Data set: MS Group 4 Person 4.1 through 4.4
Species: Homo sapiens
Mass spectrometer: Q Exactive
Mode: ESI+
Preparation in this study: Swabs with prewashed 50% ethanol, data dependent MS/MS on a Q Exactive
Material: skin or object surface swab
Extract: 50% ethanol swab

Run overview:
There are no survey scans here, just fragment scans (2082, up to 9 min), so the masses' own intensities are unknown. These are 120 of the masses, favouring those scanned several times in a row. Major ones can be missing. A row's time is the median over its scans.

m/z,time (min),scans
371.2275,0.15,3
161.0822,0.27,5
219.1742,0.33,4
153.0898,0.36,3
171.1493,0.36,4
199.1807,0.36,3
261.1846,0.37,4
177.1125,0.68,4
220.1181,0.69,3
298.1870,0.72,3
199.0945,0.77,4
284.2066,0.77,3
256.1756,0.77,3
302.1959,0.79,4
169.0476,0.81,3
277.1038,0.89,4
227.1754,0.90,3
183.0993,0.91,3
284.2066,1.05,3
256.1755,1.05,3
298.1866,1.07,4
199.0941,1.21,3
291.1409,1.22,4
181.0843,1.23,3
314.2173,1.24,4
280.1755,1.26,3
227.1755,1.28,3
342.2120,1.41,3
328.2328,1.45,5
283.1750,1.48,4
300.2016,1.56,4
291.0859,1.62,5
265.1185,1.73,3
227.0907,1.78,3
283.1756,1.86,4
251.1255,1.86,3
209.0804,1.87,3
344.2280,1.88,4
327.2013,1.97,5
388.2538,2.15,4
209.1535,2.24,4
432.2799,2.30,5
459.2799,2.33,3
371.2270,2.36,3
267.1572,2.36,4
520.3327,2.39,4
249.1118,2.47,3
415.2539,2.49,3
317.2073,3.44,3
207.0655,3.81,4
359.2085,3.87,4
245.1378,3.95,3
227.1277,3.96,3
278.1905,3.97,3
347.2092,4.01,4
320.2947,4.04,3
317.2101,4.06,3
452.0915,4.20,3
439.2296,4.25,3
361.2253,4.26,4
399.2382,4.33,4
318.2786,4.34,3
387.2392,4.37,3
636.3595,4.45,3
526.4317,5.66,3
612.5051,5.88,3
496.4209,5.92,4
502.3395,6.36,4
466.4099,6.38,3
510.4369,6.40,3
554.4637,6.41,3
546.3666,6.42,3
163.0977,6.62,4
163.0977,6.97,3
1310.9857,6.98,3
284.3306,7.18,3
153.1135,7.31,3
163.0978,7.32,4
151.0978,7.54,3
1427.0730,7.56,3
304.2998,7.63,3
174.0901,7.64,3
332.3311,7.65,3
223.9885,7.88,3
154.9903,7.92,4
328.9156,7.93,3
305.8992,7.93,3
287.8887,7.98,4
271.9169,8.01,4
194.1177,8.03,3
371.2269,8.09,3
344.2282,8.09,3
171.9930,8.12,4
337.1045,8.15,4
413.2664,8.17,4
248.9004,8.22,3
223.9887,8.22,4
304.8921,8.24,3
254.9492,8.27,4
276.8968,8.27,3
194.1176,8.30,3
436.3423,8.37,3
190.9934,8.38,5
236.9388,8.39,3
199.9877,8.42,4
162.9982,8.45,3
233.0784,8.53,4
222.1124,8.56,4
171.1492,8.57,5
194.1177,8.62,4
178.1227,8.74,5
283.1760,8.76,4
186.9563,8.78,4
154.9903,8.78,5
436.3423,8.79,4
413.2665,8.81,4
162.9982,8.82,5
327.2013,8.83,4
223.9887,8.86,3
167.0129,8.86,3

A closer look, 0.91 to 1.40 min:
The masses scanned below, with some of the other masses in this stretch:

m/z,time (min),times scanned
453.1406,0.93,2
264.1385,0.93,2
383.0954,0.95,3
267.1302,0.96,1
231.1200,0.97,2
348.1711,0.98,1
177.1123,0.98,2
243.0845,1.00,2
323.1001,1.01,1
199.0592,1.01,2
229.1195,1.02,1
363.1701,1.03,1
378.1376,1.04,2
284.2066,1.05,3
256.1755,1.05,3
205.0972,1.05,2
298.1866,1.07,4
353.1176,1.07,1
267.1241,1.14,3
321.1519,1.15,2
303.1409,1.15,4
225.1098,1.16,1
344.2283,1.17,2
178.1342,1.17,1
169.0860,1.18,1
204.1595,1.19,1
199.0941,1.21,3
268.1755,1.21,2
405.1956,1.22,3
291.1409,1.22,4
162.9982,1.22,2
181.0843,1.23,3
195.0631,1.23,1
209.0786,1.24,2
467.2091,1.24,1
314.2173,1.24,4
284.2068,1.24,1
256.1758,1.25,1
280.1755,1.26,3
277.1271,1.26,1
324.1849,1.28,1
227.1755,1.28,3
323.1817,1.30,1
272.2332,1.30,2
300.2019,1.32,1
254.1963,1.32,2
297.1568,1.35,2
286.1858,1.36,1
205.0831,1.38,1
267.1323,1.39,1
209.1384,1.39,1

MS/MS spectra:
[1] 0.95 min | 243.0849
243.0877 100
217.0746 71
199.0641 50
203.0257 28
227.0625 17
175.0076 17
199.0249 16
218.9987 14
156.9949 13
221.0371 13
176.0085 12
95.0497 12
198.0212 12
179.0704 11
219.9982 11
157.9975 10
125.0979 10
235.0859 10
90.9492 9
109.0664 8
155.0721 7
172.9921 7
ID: Neutral losses: CH2O2 + H2O to 179.0704. Low-mass fragments fit 95.0497 C6H7O+.

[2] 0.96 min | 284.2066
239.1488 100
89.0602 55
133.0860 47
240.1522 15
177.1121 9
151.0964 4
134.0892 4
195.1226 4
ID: Tentatively 3,6,9,12,15-Pentaoxaheptadecan-1-ol, CCOCCOCCOCCOCCOCCO (C12H26O6, [M+NH4]+).
Peaks:
- 89.0602: C4H9O2+
- 151.0964: C6H15O4+
- 239.1488: C10H23O6+ (loss of C2H7N)
Chance of each structure for C12H26O6 [M+NH4]+:
- 3,6,9,12,15-Pentaoxaheptadecan-1-ol, CCOCCOCCOCCOCCOCCO, p=0.55
- other, p=0.45

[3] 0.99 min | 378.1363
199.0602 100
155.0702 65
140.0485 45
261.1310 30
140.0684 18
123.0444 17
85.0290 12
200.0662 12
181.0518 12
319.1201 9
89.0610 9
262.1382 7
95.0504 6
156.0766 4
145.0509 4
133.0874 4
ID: Low-mass fragments fit 123.0444 C7H7O2+, 85.0290 C4H5O2+.

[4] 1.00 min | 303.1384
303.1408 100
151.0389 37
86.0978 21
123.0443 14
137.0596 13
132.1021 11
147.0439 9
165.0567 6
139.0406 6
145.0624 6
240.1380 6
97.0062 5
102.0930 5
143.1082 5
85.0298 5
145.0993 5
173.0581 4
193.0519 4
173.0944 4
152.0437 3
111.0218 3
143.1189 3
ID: Low-mass fragments fit 143.1189 C7H15N2O+, 132.1021 C6H14NO2+, 123.0443 C7H7O2+.

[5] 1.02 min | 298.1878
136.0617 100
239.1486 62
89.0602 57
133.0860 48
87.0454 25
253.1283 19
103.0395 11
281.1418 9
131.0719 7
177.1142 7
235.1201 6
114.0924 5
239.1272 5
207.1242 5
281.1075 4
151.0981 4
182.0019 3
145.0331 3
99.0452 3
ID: Low-mass fragments fit 89.0602 C4H9O2+.

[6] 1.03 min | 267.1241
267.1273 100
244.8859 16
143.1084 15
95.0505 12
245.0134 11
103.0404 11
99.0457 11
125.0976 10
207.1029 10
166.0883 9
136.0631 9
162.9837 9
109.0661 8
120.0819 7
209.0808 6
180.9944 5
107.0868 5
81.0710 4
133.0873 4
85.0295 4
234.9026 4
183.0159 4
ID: Neutral losses: C2H4O2 to 207.1029.

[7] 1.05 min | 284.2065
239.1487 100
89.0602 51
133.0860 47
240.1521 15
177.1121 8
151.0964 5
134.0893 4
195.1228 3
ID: Tentatively 3,6,9,12,15-Pentaoxaheptadecan-1-ol, CCOCCOCCOCCOCCOCCO (C12H26O6, [M+NH4]+).
Peaks:
- 89.0602: C4H9O2+
- 151.0964: C6H15O4+
- 239.1487: C10H23O6+ (loss of C2H7N)
Chance of each structure for C12H26O6 [M+NH4]+:
- 3,6,9,12,15-Pentaoxaheptadecan-1-ol, CCOCCOCCOCCOCCOCCO, p=0.55
- other, p=0.45

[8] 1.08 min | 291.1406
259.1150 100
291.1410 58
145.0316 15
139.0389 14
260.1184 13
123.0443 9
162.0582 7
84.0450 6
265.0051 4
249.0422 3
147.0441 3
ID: Neutral losses: CH4O to 259.1150. Low-mass fragments fit 123.0443 C7H7O2+, 84.0450 C4H6NO+.

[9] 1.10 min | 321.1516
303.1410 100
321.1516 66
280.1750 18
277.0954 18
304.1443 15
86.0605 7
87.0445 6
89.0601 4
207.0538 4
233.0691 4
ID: Candidate ion formulas, none certain: C18H25O3S+ 0.19. Neutral losses: H2O to 303.1410. Low-mass fragments fit 87.0445 C4H7O2+, 86.0605 C4H8NO+.

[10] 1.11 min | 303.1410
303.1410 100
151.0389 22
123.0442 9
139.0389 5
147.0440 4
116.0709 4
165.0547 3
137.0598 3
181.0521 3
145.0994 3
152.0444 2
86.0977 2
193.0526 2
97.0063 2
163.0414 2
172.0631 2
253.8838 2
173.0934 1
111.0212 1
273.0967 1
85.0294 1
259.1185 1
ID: Likely formula C12H24O7 ([M+Na]+, ion C12H24NaO7+). Another ion of the same compound would help confirm this.
Peaks:
- 85.0294: C4H5O2+
- 123.0442: C7H7O2+
- 137.0598: C8H9O2+
- 139.0389: C7H7O3+
- 147.0440: C9H7O2+
- 151.0389: C8H7O3+
- 165.0547: C9H9O3+
- 303.1410: C12H24NaO7+ (precursor)

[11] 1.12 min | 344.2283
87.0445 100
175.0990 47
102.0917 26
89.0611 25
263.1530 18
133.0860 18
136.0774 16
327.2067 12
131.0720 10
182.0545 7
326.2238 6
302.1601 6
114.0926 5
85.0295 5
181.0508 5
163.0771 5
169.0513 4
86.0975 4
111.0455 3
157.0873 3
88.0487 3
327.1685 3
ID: Ion formula probably C14H34NO8+. Another ion of the same compound would help confirm this.
Peaks:
- 85.0295: C4H5O2+
- 87.0445: C4H7O2+
- 175.0990: C11H13NO+•

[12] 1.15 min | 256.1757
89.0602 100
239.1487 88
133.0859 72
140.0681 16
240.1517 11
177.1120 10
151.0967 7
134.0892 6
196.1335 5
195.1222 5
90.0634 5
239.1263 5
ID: Likely pentaethylene glycol, OCCOCCOCCOCCOCCO (C10H22O6, [M+NH4]+). Class: Organooxygen compounds.
Peaks:
- 89.0602: C4H9O2+ (*CCOCCO)
- 151.0967: C6H15O4+ (*OCCOCCOCCO)
- 195.1222: C8H19O5+ (*OCCOCCOCCOCCO)
- 239.1487: C10H23O6+ (loss of NH3)
Chance of each structure for C10H22O6 [M+NH4]+:
- pentaethylene glycol, OCCOCCOCCOCCOCCO, p=0.90
- other, p=0.10

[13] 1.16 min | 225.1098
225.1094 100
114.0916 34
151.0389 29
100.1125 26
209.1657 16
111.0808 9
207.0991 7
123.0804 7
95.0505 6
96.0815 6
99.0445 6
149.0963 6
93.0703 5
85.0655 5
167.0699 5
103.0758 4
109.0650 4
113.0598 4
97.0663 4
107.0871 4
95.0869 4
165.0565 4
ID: Ion formula probably C10H18NaO4+. This scan alone may not settle the call.

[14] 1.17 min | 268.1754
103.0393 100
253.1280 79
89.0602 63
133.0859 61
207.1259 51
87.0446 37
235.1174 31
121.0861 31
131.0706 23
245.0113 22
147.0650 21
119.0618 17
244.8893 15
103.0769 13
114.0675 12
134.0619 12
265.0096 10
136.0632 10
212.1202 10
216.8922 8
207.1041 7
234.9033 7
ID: Likely formula C11H22O6 ([M+NH4]+, ion C11H26NO6+).
Peaks:
- 87.0446: C4H7O2+
- 89.0602: C4H9O2+
- 103.0393: C4H7O3+
- 121.0861: C5H13O3+
- 131.0706: C6H11O3+
- 147.0650: C6H11O4+

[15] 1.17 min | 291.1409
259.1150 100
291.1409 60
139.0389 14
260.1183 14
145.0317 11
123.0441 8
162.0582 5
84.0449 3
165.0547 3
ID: Candidate ion formulas, none certain: C17H23O2S+ 0.20. Neutral losses: CH4O to 259.1150. Low-mass fragments fit 123.0441 C7H7O2+.

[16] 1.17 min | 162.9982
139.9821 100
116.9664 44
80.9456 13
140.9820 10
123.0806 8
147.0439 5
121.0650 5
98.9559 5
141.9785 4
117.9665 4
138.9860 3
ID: Reads as inorganic or metal-containing ion.

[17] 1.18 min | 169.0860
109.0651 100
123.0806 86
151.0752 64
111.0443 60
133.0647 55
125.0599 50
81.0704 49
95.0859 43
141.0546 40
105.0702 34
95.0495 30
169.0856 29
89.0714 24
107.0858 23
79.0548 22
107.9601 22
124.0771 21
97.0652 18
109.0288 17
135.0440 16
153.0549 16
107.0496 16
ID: Composition C9H13O3+; not identified further.
Peaks:
- 79.0548: C6H7+ (loss of C3H6O3)
- 81.0704: C6H9+ (loss of C3H4O3)
- 95.0495: C6H7O+ (loss of C3H6O2)
- 95.0859: C7H11+ (loss of C2H2O3)
- 97.0652: C6H9O+ (loss of C3H4O2)
- 105.0702: C8H9+ (loss of CH2O2 + H2O)
- 107.0496: C7H7O+ (loss of C2H6O2)
- 107.0858: C8H11+ (loss of CH2O3)
- 109.0288: C6H5O2+ (loss of C3H8O)
- 109.0651: C7H9O+ (loss of C2H4O2)
- 111.0443: C6H7O2+ (loss of C3H6O)
- 123.0806: C8H11O+ (loss of CH2O2)
- 125.0599: C7H9O2+ (loss of C2H4O)
- 133.0647: C9H9O+ (loss of 2 H2O)
- 135.0440: C8H7O2+
- 141.0546: C7H9O3+ (loss of C2H4)
- 151.0752: C9H11O2+ (loss of H2O)
- 153.0549: C8H9O3+ (loss of CH4)
- 169.0856: C9H13O3+ (precursor)
Chance of each structure for C9H12O3 [M+H]+:
- 3-methyl-2-(3-oxobutyl)-2H-furan-5-one, CC(=O)CCC1OC(=O)C=C1C, p=0.18
- Epoxyoxophorone, CC1(C)CC(=O)C2OC2(C)C1=O, p=0.04
- 2-(3-oxobutyl)cyclopentane-1,3-dione, CC(=O)CCC1C(=O)CCC1=O, p=0.03
- CC(=O)CCC1=C(C)COC1=O (in silico), p=0.03
- other, p=0.72

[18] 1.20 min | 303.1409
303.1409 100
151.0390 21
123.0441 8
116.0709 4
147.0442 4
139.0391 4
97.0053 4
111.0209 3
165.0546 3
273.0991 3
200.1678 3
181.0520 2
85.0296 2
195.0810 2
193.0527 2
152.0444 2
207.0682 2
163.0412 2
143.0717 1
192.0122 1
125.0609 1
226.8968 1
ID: Ion formula probably C12H24NaO7+. Another ion of the same compound would help confirm this.
Peaks:
- 123.0441: C7H7O2+
- 139.0391: C7H7O3+
- 147.0442: C9H7O2+
- 151.0390: C8H7O3+
- 165.0546: C9H9O3+
- 303.1409: C12H24NaO7+ (precursor)

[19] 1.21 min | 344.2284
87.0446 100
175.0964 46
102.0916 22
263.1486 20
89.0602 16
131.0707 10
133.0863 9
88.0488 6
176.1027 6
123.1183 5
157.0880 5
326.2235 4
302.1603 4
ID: Low-mass fragments fit 131.0707 C6H11O3+, 102.0916 C5H12NO+, 89.0602 C4H9O2+, 87.0446 C4H7O2+.

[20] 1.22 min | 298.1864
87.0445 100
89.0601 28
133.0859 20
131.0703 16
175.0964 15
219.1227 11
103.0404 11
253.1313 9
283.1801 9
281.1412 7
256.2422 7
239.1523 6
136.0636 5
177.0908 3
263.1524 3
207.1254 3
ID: Likely formula C12H24O7 ([M+NH4]+, ion C12H28NO7+). This scan alone may not settle the call.
Peaks:
- 87.0445: C4H7O2+
- 89.0601: C4H9O2+
- 131.0703: C6H11O3+
- 219.1227: C10H19O5+
Chance of each structure for C12H24O7 [M+NH4]+:
- CCOC(=O)COCCOCCOCCOCCO, p=0.43
- other, p=0.57

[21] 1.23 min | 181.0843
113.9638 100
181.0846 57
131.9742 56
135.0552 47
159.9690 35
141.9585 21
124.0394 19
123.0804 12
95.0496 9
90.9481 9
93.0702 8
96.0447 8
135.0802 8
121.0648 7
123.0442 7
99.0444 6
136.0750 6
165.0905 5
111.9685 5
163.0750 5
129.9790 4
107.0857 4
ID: Reads as inorganic or metal-containing ion. This scan alone may not settle the call.

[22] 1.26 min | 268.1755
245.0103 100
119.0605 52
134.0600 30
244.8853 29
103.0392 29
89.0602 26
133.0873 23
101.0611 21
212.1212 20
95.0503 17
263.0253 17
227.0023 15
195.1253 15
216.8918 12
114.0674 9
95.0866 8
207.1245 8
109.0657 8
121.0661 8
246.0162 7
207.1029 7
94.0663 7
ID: Ion formula probably C11H26NO6+. This scan alone may not settle the call.

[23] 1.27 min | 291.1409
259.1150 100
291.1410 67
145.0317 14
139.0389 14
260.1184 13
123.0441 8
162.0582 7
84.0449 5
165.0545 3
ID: Candidate ion formulas, none certain: C17H23O2S+ 0.16. Neutral losses: CH4O to 259.1150. Low-mass fragments fit 123.0441 C7H7O2+, 84.0449 C4H6NO+.

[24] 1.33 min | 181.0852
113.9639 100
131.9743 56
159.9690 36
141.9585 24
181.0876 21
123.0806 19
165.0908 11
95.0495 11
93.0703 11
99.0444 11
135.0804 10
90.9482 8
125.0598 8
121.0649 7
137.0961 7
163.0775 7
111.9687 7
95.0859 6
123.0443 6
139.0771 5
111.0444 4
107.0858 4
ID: Ion formula probably C10H13O3+. Some main peaks are unassigned, so the spectrum may be mixed.

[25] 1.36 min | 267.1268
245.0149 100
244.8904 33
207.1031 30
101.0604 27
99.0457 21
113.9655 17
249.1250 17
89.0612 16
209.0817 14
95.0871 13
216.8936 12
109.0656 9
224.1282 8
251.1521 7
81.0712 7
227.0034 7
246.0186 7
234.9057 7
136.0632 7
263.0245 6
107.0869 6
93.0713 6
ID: Low-mass fragments fit 109.0656 C7H9O+, 101.0604 C5H9O2+.

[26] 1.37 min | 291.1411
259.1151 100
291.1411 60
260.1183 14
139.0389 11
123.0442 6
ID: Candidate ion formulas, none certain: C11H24NaO7+ 0.47; C17H23O2S+ 0.12. Neutral losses: CH4O to 259.1151. Low-mass fragments fit 123.0442 C7H7O2+.

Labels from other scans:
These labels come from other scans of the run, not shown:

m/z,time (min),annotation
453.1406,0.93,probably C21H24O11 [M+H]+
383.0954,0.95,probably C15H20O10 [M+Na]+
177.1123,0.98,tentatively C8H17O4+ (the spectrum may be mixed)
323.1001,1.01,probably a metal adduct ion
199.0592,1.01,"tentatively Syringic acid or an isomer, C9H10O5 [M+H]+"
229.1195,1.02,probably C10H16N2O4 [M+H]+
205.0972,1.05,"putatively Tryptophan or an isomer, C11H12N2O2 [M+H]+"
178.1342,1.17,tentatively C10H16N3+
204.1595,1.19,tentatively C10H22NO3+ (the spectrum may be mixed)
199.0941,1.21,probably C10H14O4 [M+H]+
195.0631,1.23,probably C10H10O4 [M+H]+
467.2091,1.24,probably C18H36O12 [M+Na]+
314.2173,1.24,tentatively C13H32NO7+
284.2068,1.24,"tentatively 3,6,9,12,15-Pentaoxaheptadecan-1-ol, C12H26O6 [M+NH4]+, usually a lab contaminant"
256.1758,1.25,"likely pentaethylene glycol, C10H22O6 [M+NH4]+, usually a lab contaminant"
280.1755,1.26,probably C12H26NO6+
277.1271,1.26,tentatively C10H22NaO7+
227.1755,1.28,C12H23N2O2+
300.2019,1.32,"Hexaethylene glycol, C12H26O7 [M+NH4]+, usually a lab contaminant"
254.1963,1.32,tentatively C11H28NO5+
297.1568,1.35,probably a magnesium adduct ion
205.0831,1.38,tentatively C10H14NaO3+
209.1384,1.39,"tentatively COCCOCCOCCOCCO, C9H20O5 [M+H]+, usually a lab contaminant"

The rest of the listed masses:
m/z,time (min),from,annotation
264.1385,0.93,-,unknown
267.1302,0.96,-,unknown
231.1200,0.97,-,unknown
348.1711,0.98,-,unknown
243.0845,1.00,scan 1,unknown
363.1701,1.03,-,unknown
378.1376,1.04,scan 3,unknown
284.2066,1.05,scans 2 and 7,"tentatively 3,6,9,12,15-Pentaoxaheptadecan-1-ol, C12H26O6 [M+NH4]+, usually a lab contaminant"
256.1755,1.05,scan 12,"likely pentaethylene glycol, C10H22O6 [M+NH4]+, usually a lab contaminant"
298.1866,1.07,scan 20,probably C12H24O7 [M+NH4]+
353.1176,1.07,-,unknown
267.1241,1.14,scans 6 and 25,unknown
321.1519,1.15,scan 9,unknown
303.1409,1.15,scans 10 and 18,probably C12H24O7 [M+Na]+
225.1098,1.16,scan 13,tentatively C10H18NaO4+
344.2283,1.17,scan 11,"tentatively C14H34NO8+, in a PEG-type series, so probably a contaminant"
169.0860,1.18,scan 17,C9H13O3+
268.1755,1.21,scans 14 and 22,probably C11H22O6 [M+NH4]+
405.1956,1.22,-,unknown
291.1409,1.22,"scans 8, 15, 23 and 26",unknown
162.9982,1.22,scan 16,probably an inorganic or metal-containing ion
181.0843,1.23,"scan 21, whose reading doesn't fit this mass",unknown
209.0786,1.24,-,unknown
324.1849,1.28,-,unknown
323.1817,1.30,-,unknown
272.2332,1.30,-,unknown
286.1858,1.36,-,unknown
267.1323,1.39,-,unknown